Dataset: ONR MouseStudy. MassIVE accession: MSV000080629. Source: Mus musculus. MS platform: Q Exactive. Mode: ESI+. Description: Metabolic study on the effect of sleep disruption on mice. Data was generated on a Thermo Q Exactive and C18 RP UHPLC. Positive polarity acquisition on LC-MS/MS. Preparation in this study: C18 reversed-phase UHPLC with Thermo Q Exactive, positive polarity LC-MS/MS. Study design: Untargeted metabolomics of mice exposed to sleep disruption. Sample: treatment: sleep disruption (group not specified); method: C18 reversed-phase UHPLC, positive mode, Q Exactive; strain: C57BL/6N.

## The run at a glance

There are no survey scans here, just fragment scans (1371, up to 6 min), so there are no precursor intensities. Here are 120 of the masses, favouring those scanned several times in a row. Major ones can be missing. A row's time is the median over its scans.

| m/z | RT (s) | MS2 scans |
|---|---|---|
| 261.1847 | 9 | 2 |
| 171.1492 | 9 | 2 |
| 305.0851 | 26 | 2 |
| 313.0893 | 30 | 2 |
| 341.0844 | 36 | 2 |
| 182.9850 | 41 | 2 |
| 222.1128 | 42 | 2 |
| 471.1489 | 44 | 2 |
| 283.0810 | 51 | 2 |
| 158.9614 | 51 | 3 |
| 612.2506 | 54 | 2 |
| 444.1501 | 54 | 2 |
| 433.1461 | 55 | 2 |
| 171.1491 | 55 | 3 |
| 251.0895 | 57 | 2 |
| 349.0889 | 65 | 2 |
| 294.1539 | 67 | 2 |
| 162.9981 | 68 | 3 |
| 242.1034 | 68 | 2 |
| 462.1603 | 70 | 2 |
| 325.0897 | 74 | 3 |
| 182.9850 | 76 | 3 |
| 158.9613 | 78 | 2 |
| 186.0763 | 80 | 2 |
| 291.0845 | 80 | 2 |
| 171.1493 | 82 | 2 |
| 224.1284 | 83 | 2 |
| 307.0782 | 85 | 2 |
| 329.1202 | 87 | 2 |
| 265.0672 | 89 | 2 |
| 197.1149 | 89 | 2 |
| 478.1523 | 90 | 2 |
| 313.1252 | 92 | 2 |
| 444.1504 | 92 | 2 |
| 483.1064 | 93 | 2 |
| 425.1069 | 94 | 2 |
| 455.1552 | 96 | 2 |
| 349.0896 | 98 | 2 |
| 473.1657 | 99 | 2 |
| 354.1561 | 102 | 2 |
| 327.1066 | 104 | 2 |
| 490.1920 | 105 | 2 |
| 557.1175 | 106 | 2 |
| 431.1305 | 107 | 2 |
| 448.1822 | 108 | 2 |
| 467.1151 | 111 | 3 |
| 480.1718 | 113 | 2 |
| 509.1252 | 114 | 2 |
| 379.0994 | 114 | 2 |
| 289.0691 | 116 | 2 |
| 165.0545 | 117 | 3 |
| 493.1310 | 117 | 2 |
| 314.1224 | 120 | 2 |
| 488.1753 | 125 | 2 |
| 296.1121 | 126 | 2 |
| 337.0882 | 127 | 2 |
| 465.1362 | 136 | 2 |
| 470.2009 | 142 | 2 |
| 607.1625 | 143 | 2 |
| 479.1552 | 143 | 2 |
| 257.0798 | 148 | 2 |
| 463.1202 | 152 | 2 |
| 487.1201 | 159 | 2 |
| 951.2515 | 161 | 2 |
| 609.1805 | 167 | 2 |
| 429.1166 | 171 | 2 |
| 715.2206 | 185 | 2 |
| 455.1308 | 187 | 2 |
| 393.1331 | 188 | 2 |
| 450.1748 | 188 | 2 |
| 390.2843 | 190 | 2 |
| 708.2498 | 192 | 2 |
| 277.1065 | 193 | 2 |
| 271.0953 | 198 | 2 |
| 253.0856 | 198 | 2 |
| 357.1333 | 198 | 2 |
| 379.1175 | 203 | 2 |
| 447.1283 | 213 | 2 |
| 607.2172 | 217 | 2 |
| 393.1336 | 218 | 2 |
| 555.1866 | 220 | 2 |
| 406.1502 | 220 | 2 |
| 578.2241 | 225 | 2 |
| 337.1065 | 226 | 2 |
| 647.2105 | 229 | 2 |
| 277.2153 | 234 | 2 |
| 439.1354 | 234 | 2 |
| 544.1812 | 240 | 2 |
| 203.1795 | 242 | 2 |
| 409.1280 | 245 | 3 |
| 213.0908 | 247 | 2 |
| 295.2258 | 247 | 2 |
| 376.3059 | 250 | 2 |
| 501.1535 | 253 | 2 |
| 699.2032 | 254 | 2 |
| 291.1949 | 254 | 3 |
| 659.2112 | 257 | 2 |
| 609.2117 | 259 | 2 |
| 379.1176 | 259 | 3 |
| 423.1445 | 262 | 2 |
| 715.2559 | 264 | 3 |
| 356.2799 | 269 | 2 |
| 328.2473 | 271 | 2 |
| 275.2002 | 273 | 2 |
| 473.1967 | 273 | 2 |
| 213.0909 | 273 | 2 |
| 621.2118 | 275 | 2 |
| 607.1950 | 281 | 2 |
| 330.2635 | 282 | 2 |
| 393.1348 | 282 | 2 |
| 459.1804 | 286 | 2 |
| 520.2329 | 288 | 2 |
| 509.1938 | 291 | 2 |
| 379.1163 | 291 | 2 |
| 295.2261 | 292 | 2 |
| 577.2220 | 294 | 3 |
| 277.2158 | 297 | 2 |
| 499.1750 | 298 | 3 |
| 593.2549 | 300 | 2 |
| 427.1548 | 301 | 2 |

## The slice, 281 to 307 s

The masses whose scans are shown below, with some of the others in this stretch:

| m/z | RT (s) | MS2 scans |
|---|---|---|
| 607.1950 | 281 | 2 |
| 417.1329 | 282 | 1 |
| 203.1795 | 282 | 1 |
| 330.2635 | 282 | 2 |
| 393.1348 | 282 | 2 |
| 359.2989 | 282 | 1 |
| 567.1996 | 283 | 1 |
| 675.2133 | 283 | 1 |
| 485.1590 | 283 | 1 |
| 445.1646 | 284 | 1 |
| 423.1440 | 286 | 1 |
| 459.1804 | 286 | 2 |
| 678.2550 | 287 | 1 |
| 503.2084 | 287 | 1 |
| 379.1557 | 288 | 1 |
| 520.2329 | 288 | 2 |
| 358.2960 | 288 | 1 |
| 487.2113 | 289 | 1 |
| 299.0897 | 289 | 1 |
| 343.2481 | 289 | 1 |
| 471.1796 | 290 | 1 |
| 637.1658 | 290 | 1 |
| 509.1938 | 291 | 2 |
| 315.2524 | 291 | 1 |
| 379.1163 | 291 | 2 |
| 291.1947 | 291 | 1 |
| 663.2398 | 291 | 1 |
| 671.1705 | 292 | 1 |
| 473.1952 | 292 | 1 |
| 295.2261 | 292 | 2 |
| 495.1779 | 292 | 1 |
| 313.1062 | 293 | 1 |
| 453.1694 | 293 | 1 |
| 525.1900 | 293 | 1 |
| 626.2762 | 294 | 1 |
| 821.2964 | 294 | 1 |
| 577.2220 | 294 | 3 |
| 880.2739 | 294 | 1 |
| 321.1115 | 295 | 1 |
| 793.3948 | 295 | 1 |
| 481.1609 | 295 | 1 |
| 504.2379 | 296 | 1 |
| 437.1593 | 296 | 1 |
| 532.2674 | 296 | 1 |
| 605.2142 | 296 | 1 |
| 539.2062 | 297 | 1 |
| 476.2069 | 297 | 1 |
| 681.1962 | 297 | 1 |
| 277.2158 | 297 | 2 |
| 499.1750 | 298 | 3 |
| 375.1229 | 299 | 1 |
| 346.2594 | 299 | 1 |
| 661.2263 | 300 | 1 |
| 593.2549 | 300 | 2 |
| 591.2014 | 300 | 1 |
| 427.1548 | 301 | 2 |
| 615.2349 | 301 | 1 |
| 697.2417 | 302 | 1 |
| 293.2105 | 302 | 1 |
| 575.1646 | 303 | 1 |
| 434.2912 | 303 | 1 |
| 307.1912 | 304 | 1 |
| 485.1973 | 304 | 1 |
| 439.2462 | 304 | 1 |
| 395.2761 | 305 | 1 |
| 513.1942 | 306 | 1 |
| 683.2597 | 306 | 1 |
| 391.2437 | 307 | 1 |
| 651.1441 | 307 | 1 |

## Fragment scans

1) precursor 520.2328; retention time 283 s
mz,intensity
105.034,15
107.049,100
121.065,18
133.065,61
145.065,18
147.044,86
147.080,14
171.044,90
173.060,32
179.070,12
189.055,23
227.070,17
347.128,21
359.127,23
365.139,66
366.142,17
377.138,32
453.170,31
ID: Tentative composition C30H34NO7+.
Peaks: 105.034 C7H5O+; 107.049 C7H7O+; 121.065 C8H9O+; 133.065 C9H9O+; 145.065 C10H9O+; 147.080 C10H11O+; 171.044 C11H7O2+; 173.060 C11H9O2+; 179.070 C10H11O3+; 189.055 C11H9O3+; 227.070 C14H11O3+; 347.128 C22H19O4+; 359.127 C23H19O4+; 365.139 C22H21O5+; 377.138 C23H21O5+; 453.170 C29H25O5+

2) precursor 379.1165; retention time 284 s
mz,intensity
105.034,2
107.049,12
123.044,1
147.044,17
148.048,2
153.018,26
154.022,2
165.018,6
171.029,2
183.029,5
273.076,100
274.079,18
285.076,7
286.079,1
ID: Formula candidates: C14H23N2O8S+, score 0.24.

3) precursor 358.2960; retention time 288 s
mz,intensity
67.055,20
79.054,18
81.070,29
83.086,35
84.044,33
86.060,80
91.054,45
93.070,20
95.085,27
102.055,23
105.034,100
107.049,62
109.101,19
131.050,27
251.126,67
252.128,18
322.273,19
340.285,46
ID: Tentative composition C20H40NO4+.
Peaks: 67.055 C5H7+; 79.054 C6H7+; 81.070 C6H9+; 83.086 C6H11+; 91.054 C7H7+; 93.070 C7H9+; 95.085 C7H11+; 105.034 C7H5O+; 107.049 C7H7O+; 109.101 C8H13+; 131.050 C9H7O+; 322.273 C20H36NO2+; 340.285 C20H38NO3+

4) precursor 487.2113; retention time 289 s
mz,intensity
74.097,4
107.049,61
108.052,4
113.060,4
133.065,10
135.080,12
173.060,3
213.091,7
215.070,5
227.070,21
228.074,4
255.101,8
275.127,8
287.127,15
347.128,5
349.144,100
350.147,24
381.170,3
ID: Formula candidates: C22H35N2O8S+, score 0.19.

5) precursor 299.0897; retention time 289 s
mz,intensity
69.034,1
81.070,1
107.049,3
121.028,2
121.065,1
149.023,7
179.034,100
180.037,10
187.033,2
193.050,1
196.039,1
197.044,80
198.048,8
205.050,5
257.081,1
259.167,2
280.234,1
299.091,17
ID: Tentative composition C17H15O5+. Possibly formed in the source.
Peaks: 149.023 C8H5O3+; 179.034 C9H7O4+; 197.044 C9H9O5+; 205.050 C11H9O4+; 299.091 C17H15O5+ (precursor)

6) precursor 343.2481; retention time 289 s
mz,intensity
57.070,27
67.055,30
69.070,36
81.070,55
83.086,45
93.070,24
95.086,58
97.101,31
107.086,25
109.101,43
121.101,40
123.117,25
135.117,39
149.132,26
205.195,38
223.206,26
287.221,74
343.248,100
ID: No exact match. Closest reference: MG 16:1 ([M+H-H2O]+ 311.2581), shifted by +31.9898 (+O2). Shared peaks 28, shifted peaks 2. That gives C19H35O5+. Suggests two more oxygens. The link is tentative.
Peaks: 57.070 C4H9+; 67.055 C5H7+; 69.070 C5H9+; 81.070 C6H9+; 83.086 C6H11+; 93.070 C7H9+; 95.086 C7H11+; 97.101 C7H13+; 107.086 C8H11+; 109.101 C8H13+; 121.101 C9H13+; 123.117 C9H15+; 135.117 C10H15+; 149.132 C11H17+; 343.248 C19H35O5+ (precursor)

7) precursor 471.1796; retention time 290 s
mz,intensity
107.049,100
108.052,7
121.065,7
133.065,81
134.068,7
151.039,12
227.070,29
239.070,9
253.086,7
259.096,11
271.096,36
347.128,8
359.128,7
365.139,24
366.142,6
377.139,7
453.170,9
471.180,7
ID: Tentative composition C29H27O6+.
Peaks: 107.049 C7H7O+; 121.065 C8H9O+; 133.065 C9H9O+; 151.039 C8H7O3+; 227.070 C14H11O3+; 239.070 C15H11O3+; 253.086 C16H13O3+; 259.096 C15H15O4+; 271.096 C16H15O4+; 347.128 C22H19O4+; 359.128 C23H19O4+; 365.139 C22H21O5+; 377.139 C23H21O5+; 453.170 C29H25O5+; 471.180 C29H27O6+ (precursor)

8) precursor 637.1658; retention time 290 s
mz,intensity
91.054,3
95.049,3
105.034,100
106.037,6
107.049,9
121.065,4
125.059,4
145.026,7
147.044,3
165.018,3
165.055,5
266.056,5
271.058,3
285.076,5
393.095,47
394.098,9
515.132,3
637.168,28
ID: Tentative composition C34H30NaO11+. Another ion of the same compound would help confirm this.
Peaks: 105.034 C7H5O+; 107.049 C7H7O+; 121.065 C8H9O+; 145.026 C7H6NaO2+; 165.055 C9H9O3+; 285.076 C16H13O5+; 637.168 C34H30NaO11+ (precursor)

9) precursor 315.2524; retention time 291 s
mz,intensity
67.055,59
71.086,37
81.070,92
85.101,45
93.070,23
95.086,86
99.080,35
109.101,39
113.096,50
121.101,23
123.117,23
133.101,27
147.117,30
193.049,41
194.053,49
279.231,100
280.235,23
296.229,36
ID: Likely formula C18H34O4 ([M+H]+, ion C18H35O4+). Class: Fatty Acyls.
Peaks: 67.055 C5H7+; 71.086 C5H11+; 81.070 C6H9+; 85.101 C6H13+; 93.070 C7H9+; 95.086 C7H11+; 99.080 C6H11O+; 109.101 C8H13+; 113.096 C7H13O+; 121.101 C9H13+; 123.117 C9H15+; 133.101 C10H13+; 147.117 C11H15+; 279.231 C18H31O2+

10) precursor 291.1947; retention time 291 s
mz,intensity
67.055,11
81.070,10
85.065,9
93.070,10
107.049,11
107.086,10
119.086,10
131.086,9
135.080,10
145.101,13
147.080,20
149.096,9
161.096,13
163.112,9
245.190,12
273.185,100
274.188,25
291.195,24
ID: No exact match. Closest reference: Prostaglandin A1, CCCCCC(O)C=CC1C=CC(=O)C1CCCCCCC(=O)O ([M+H-H2O]+ 319.2268), shifted by -28.0313 (-C2H4). (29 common, 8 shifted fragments) That gives C18H27O3+. The formula is firmer than the structure.
Peaks: 67.055 C5H7+; 81.070 C6H9+; 93.070 C7H9+; 107.049 C7H7O+; 107.086 C8H11+; 119.086 C9H11+; 131.086 C10H11+; 135.080 C9H11O+; 145.101 C11H13+; 147.080 C10H11O+; 161.096 C11H13O+; 163.112 C11H15O+; 245.190 C17H25O+; 273.185 C18H25O2+; 291.195 C18H27O3+ (precursor)

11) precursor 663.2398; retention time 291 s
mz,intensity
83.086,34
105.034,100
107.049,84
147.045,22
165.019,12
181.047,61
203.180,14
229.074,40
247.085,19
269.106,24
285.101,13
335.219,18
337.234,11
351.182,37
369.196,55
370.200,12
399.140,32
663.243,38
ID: Tentative composition C34H40NaO12+.
Peaks: 83.086 C6H11+; 105.034 C7H5O+; 107.049 C7H7O+; 165.019 C8H5O4+; 181.047 C7H10NaO4+; 203.180 C15H23+; 335.219 C18H32NaO4+; 351.182 C19H27O6+; 399.140 C20H24NaO7+; 663.243 C34H40NaO12+ (precursor)

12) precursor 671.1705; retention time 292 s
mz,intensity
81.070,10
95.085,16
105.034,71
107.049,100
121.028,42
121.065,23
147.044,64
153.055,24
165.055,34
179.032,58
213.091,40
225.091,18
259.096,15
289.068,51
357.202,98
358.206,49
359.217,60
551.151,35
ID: Fragments with one fitting formula: 95.085 C7H11+, 81.070 C6H9+.

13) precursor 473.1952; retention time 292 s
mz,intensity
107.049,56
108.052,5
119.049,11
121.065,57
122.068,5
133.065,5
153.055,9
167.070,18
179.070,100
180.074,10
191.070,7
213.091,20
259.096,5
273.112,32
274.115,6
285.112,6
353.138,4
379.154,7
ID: Likely formula C29H28O6 ([M+H]+, ion C29H29O6+). Class: Diarylheptanoids.
Peaks: 107.049 C7H7O+; 119.049 C8H7O+; 121.065 C8H9O+; 133.065 C9H9O+; 153.055 C8H9O3+; 167.070 C9H11O3+; 179.070 C10H11O3+; 191.070 C11H11O3+; 213.091 C14H13O2+; 259.096 C15H15O4+; 273.112 C16H17O4+; 285.112 C17H17O4+; 353.138 C21H21O5+; 379.154 C23H23O5+

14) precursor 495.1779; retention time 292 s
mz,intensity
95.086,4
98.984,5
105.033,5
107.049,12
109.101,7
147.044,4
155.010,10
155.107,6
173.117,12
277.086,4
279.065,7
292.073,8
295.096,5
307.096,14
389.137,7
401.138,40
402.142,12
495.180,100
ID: Appears at about the same time as scan 13, and the two masses fit one molecule, C29H28O6, as [M+H]+ there and [M+Na]+ here. That would make the ion C29H28NaO6+.
Peaks: 95.086 C7H11+; 105.033 C7H5O+; 107.049 C7H7O+; 109.101 C8H13+; 155.107 C9H15O2+; 173.117 C9H17O3+; 277.086 C18H13O3+; 279.065 C17H11O4+; 292.073 C18H12O4+•; 295.096 C18H15O4+; 495.180 C29H28NaO6+ (precursor)

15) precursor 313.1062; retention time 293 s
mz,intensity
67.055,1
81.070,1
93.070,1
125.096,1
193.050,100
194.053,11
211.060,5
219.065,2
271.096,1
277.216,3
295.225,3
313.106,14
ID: Tentative composition C18H17O5+.
Peaks: 193.050 C10H9O4+; 211.060 C10H11O5+; 313.106 C18H17O5+ (precursor)
Structure candidates for C18H16O5 [M+H]+, most likely first: 0.16 C=CCc1c(O)cc(O)c2c1OC(c1ccc(O)cc1)CC2=O; 0.08 C=CCc1c(O)cc(O)c(C(=O)C=Cc2ccc(O)cc2)c1O; 0.08 C=CCc1c(O)cc2c(c1O)C(=O)CC(c1ccc(O)cc1)O2; 0.68 not listed

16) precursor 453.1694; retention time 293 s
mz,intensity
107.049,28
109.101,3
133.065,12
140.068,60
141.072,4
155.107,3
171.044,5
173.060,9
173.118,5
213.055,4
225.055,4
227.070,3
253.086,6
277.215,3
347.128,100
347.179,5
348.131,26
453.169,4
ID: Tentative composition C29H25O5+.
Peaks: 107.049 C7H7O+; 133.065 C9H9O+; 171.044 C11H7O2+; 173.060 C11H9O2+; 225.055 C14H9O3+; 253.086 C16H13O3+; 347.128 C22H19O4+; 347.179 C27H23+; 453.169 C29H25O5+ (precursor)
Structure candidates for C29H24O5 [M+H]+, most likely first: 0.33 Chamuvaritin, O=C(CCc1ccccc1)c1c(O)c(Cc2ccccc2O)c2c(c1O)Cc1ccccc1O2; 0.11 Isochamuvaritin, O=C(CCc1ccccc1)c1c(O)c(Cc2ccccc2O)c(O)c2c1Oc1ccccc1C2; 0.06 O=C(CCc1ccccc1)C1c2ccccc2Oc2c(Cc3ccccc3O)c(O)cc(O)c21; 0.50 not listed

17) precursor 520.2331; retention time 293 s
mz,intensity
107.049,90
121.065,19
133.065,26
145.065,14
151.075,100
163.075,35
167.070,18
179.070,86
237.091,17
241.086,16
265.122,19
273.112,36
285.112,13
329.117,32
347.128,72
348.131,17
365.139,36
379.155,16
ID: Tentative composition C30H34NO7+.
Peaks: 107.049 C7H7O+; 121.065 C8H9O+; 133.065 C9H9O+; 145.065 C10H9O+; 151.075 C9H11O2+; 163.075 C10H11O2+; 167.070 C9H11O3+; 179.070 C10H11O3+; 237.091 C16H13O2+; 241.086 C15H13O3+; 265.122 C18H17O2+; 273.112 C16H17O4+; 285.112 C17H17O4+; 329.117 C22H17O3+; 347.128 C22H19O4+; 365.139 C22H21O5+; 379.155 C23H23O5+

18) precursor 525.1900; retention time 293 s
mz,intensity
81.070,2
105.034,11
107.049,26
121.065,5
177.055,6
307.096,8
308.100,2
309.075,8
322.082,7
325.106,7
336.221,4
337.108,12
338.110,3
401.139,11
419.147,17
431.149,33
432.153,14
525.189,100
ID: Fragments with one fitting formula: 81.070 C6H9+.

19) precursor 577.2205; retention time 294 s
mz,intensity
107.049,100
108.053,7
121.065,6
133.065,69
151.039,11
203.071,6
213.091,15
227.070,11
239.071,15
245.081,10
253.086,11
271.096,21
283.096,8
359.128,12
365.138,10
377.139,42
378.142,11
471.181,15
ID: Formula candidates: C36H33O7+, score 0.26.

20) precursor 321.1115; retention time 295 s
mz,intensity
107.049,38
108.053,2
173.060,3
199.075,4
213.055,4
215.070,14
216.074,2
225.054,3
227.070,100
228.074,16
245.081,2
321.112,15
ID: Tentative composition C20H17O4+.
Peaks: 107.049 C7H7O+; 213.055 C13H9O3+; 215.070 C13H11O3+; 227.070 C14H11O3+; 321.112 C20H17O4+ (precursor)

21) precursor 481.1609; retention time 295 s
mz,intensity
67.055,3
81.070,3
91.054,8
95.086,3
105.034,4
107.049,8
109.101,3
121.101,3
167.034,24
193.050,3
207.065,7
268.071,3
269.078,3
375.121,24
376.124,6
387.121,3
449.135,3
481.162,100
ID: Tentative composition C28H26NaO6+. Another ion of the same compound would help confirm this.
Peaks: 67.055 C5H7+; 81.070 C6H9+; 91.054 C7H7+; 95.086 C7H11+; 105.034 C7H5O+; 107.049 C7H7O+; 109.101 C8H13+; 121.101 C9H13+; 167.034 C8H7O4+; 193.050 C10H9O4+; 207.065 C11H11O4+; 269.078 C14H14NaO4+; 449.135 C27H22NaO5+; 481.162 C28H26NaO6+ (precursor)

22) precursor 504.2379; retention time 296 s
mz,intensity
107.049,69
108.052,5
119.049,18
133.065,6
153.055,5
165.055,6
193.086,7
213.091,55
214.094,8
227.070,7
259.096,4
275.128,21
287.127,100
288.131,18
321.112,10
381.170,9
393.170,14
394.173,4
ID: Tentative composition C30H34NO6+.
Peaks: 107.049 C7H7O+; 119.049 C8H7O+; 133.065 C9H9O+; 153.055 C8H9O3+; 165.055 C9H9O3+; 193.086 C11H13O3+; 213.091 C14H13O2+; 227.070 C14H11O3+; 259.096 C15H15O4+; 275.128 C16H19O4+; 287.127 C17H19O4+; 321.112 C20H17O4+; 381.170 C23H25O5+; 393.170 C24H25O5+

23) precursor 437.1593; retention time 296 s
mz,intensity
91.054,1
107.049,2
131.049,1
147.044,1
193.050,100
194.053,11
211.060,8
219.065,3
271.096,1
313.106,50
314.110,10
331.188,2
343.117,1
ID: Formula candidates: C17H29N2O9S+, score 0.10.

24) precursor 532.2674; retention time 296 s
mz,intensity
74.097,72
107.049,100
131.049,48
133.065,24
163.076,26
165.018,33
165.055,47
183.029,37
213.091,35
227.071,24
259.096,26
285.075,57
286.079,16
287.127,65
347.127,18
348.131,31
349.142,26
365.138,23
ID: Formula candidates: C25H43NO9P+, score 0.29; C32H38NO6+, score 0.20. Fragments with one fitting formula: 74.097 C4H12N+.

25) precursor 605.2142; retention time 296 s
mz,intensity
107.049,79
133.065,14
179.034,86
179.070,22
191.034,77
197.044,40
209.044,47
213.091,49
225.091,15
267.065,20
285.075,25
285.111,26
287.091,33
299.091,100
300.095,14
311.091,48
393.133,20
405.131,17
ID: Formula candidates: C30H38O11P+, score 0.11.

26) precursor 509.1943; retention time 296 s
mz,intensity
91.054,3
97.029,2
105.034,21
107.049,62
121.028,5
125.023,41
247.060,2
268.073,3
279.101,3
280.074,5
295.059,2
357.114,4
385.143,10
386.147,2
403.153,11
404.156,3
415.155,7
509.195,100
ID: Tentative composition C30H30NaO6+. Another ion of the same compound would help confirm this.
Peaks: 91.054 C7H7+; 105.034 C7H5O+; 107.049 C7H7O+; 121.028 C7H5O2+; 125.023 C6H5O3+; 357.114 C23H17O4+; 415.155 C26H23O5+; 509.195 C30H30NaO6+ (precursor)

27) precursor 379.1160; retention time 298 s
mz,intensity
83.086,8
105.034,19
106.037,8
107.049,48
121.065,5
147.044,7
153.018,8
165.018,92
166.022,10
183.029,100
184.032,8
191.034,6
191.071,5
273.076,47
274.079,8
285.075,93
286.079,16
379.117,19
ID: Likely formula C22H18O6 ([M+H]+, ion C22H19O6+). Class: Diarylheptanoids.
Peaks: 83.086 C6H11+; 105.034 C7H5O+; 107.049 C7H7O+; 121.065 C8H9O+; 153.018 C7H5O4+; 165.018 C8H5O4+; 183.029 C8H7O5+; 191.034 C10H7O4+; 191.071 C11H11O3+; 273.076 C15H13O5+; 285.075 C16H13O5+; 379.117 C22H19O6+ (precursor)
Structure candidates for C22H18O6 [M+H]+, most likely first: 0.07 Phelligrin A, O=C1CC(c2ccc(O)cc2)Oc2cc(O)c(Cc3ccccc3O)c(O)c21; 0.04 O=C1CC(c2ccc(O)cc2)Oc2c(Cc3ccccc3O)c(O)cc(O)c21 (in silico); 0.89 not listed

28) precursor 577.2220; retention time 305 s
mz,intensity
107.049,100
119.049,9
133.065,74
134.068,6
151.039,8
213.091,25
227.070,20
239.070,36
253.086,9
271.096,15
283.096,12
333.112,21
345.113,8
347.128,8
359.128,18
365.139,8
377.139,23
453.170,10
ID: Formula candidates: C36H33O7+, score 0.75. Top candidate: [M+H]+ of C36H32O7. Assuming C36H33O7+: peaks explained: 453.170 C29H25O5+, 377.139 C23H21O5+, 365.139 C22H21O5+, 359.128 C23H19O4+, 347.128 C22H19O4+, 345.113 C22H17O4+, 333.112 C21H17O4+, 283.096 C17H15O4+, 271.096 C16H15O4+, 253.086 C16H13O3+, 239.070 C15H11O3+, 227.070 C14H11O3+, 213.091 C14H13O2+, 151.039 C8H7O3+, 133.065 C9H9O+, 119.049 C8H7O+, 107.049 C7H7O+.

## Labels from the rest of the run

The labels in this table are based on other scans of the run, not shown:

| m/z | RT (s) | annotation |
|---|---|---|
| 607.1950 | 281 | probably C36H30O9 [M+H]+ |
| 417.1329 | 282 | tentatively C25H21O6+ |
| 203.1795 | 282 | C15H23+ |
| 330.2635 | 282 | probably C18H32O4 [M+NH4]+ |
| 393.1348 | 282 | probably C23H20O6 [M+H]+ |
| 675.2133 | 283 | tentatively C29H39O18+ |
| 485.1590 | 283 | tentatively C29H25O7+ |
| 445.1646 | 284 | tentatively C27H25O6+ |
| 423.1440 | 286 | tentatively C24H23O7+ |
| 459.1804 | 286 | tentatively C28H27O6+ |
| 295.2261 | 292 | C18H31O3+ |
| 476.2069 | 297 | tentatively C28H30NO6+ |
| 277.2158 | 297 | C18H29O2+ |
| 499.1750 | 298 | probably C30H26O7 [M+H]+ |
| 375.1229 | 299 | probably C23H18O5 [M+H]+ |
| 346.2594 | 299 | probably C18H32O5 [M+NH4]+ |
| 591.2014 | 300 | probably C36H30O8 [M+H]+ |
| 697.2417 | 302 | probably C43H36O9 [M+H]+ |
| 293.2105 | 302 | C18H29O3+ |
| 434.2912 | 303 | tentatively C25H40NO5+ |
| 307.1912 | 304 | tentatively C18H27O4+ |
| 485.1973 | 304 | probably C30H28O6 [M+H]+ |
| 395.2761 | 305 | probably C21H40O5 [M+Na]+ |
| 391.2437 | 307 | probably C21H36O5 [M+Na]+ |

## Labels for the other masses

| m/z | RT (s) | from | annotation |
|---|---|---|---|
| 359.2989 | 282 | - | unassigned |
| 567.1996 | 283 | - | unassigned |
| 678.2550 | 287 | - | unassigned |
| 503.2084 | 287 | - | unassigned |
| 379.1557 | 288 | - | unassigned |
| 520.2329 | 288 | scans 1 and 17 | tentatively C30H34NO7+ |
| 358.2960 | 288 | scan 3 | tentatively C20H40NO4+ |
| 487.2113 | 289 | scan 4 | unassigned |
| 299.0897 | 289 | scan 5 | tentatively C17H15O5+ |
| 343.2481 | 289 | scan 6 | C19H35O5+ |
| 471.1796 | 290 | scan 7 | tentatively C29H27O6+ |
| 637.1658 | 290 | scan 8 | tentatively C34H30NaO11+ |
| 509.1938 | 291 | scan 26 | tentatively C30H30NaO6+ |
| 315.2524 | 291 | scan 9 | probably C18H34O4 [M+H]+ |
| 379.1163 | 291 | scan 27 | probably C22H18O6 [M+H]+ |
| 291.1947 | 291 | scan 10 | C18H27O3+ |
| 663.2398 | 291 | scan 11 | tentatively C34H40NaO12+ |
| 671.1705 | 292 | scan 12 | unassigned |
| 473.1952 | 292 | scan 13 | probably C29H28O6 [M+H]+ |
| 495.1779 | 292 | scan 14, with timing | probably [M+Na]+ of the molecule that gives 473.1952 (C29H28O6) |
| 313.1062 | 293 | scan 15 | tentatively C18H17O5+ |
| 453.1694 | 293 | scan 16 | tentatively C29H25O5+ |
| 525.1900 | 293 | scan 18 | unassigned |
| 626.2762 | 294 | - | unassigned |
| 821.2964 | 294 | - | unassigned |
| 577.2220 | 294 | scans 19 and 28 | unassigned |
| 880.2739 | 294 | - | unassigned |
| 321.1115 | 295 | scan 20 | tentatively C20H17O4+ |
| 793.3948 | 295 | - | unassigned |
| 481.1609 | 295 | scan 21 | tentatively C28H26NaO6+ |
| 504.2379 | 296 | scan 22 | tentatively C30H34NO6+ |
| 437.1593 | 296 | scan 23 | unassigned |
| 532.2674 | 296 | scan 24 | unassigned |
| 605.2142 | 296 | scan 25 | unassigned |
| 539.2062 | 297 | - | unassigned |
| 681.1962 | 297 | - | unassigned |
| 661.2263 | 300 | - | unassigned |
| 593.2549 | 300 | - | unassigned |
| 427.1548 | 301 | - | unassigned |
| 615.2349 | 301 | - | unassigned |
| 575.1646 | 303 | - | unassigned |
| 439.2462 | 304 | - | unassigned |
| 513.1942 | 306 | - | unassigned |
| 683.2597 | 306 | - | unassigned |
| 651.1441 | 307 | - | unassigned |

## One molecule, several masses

- At 292 s, 2 masses probably come from one molecule, C29H28O6: 473.1952 [M+H]+ and 495.1779 [M+Na]+.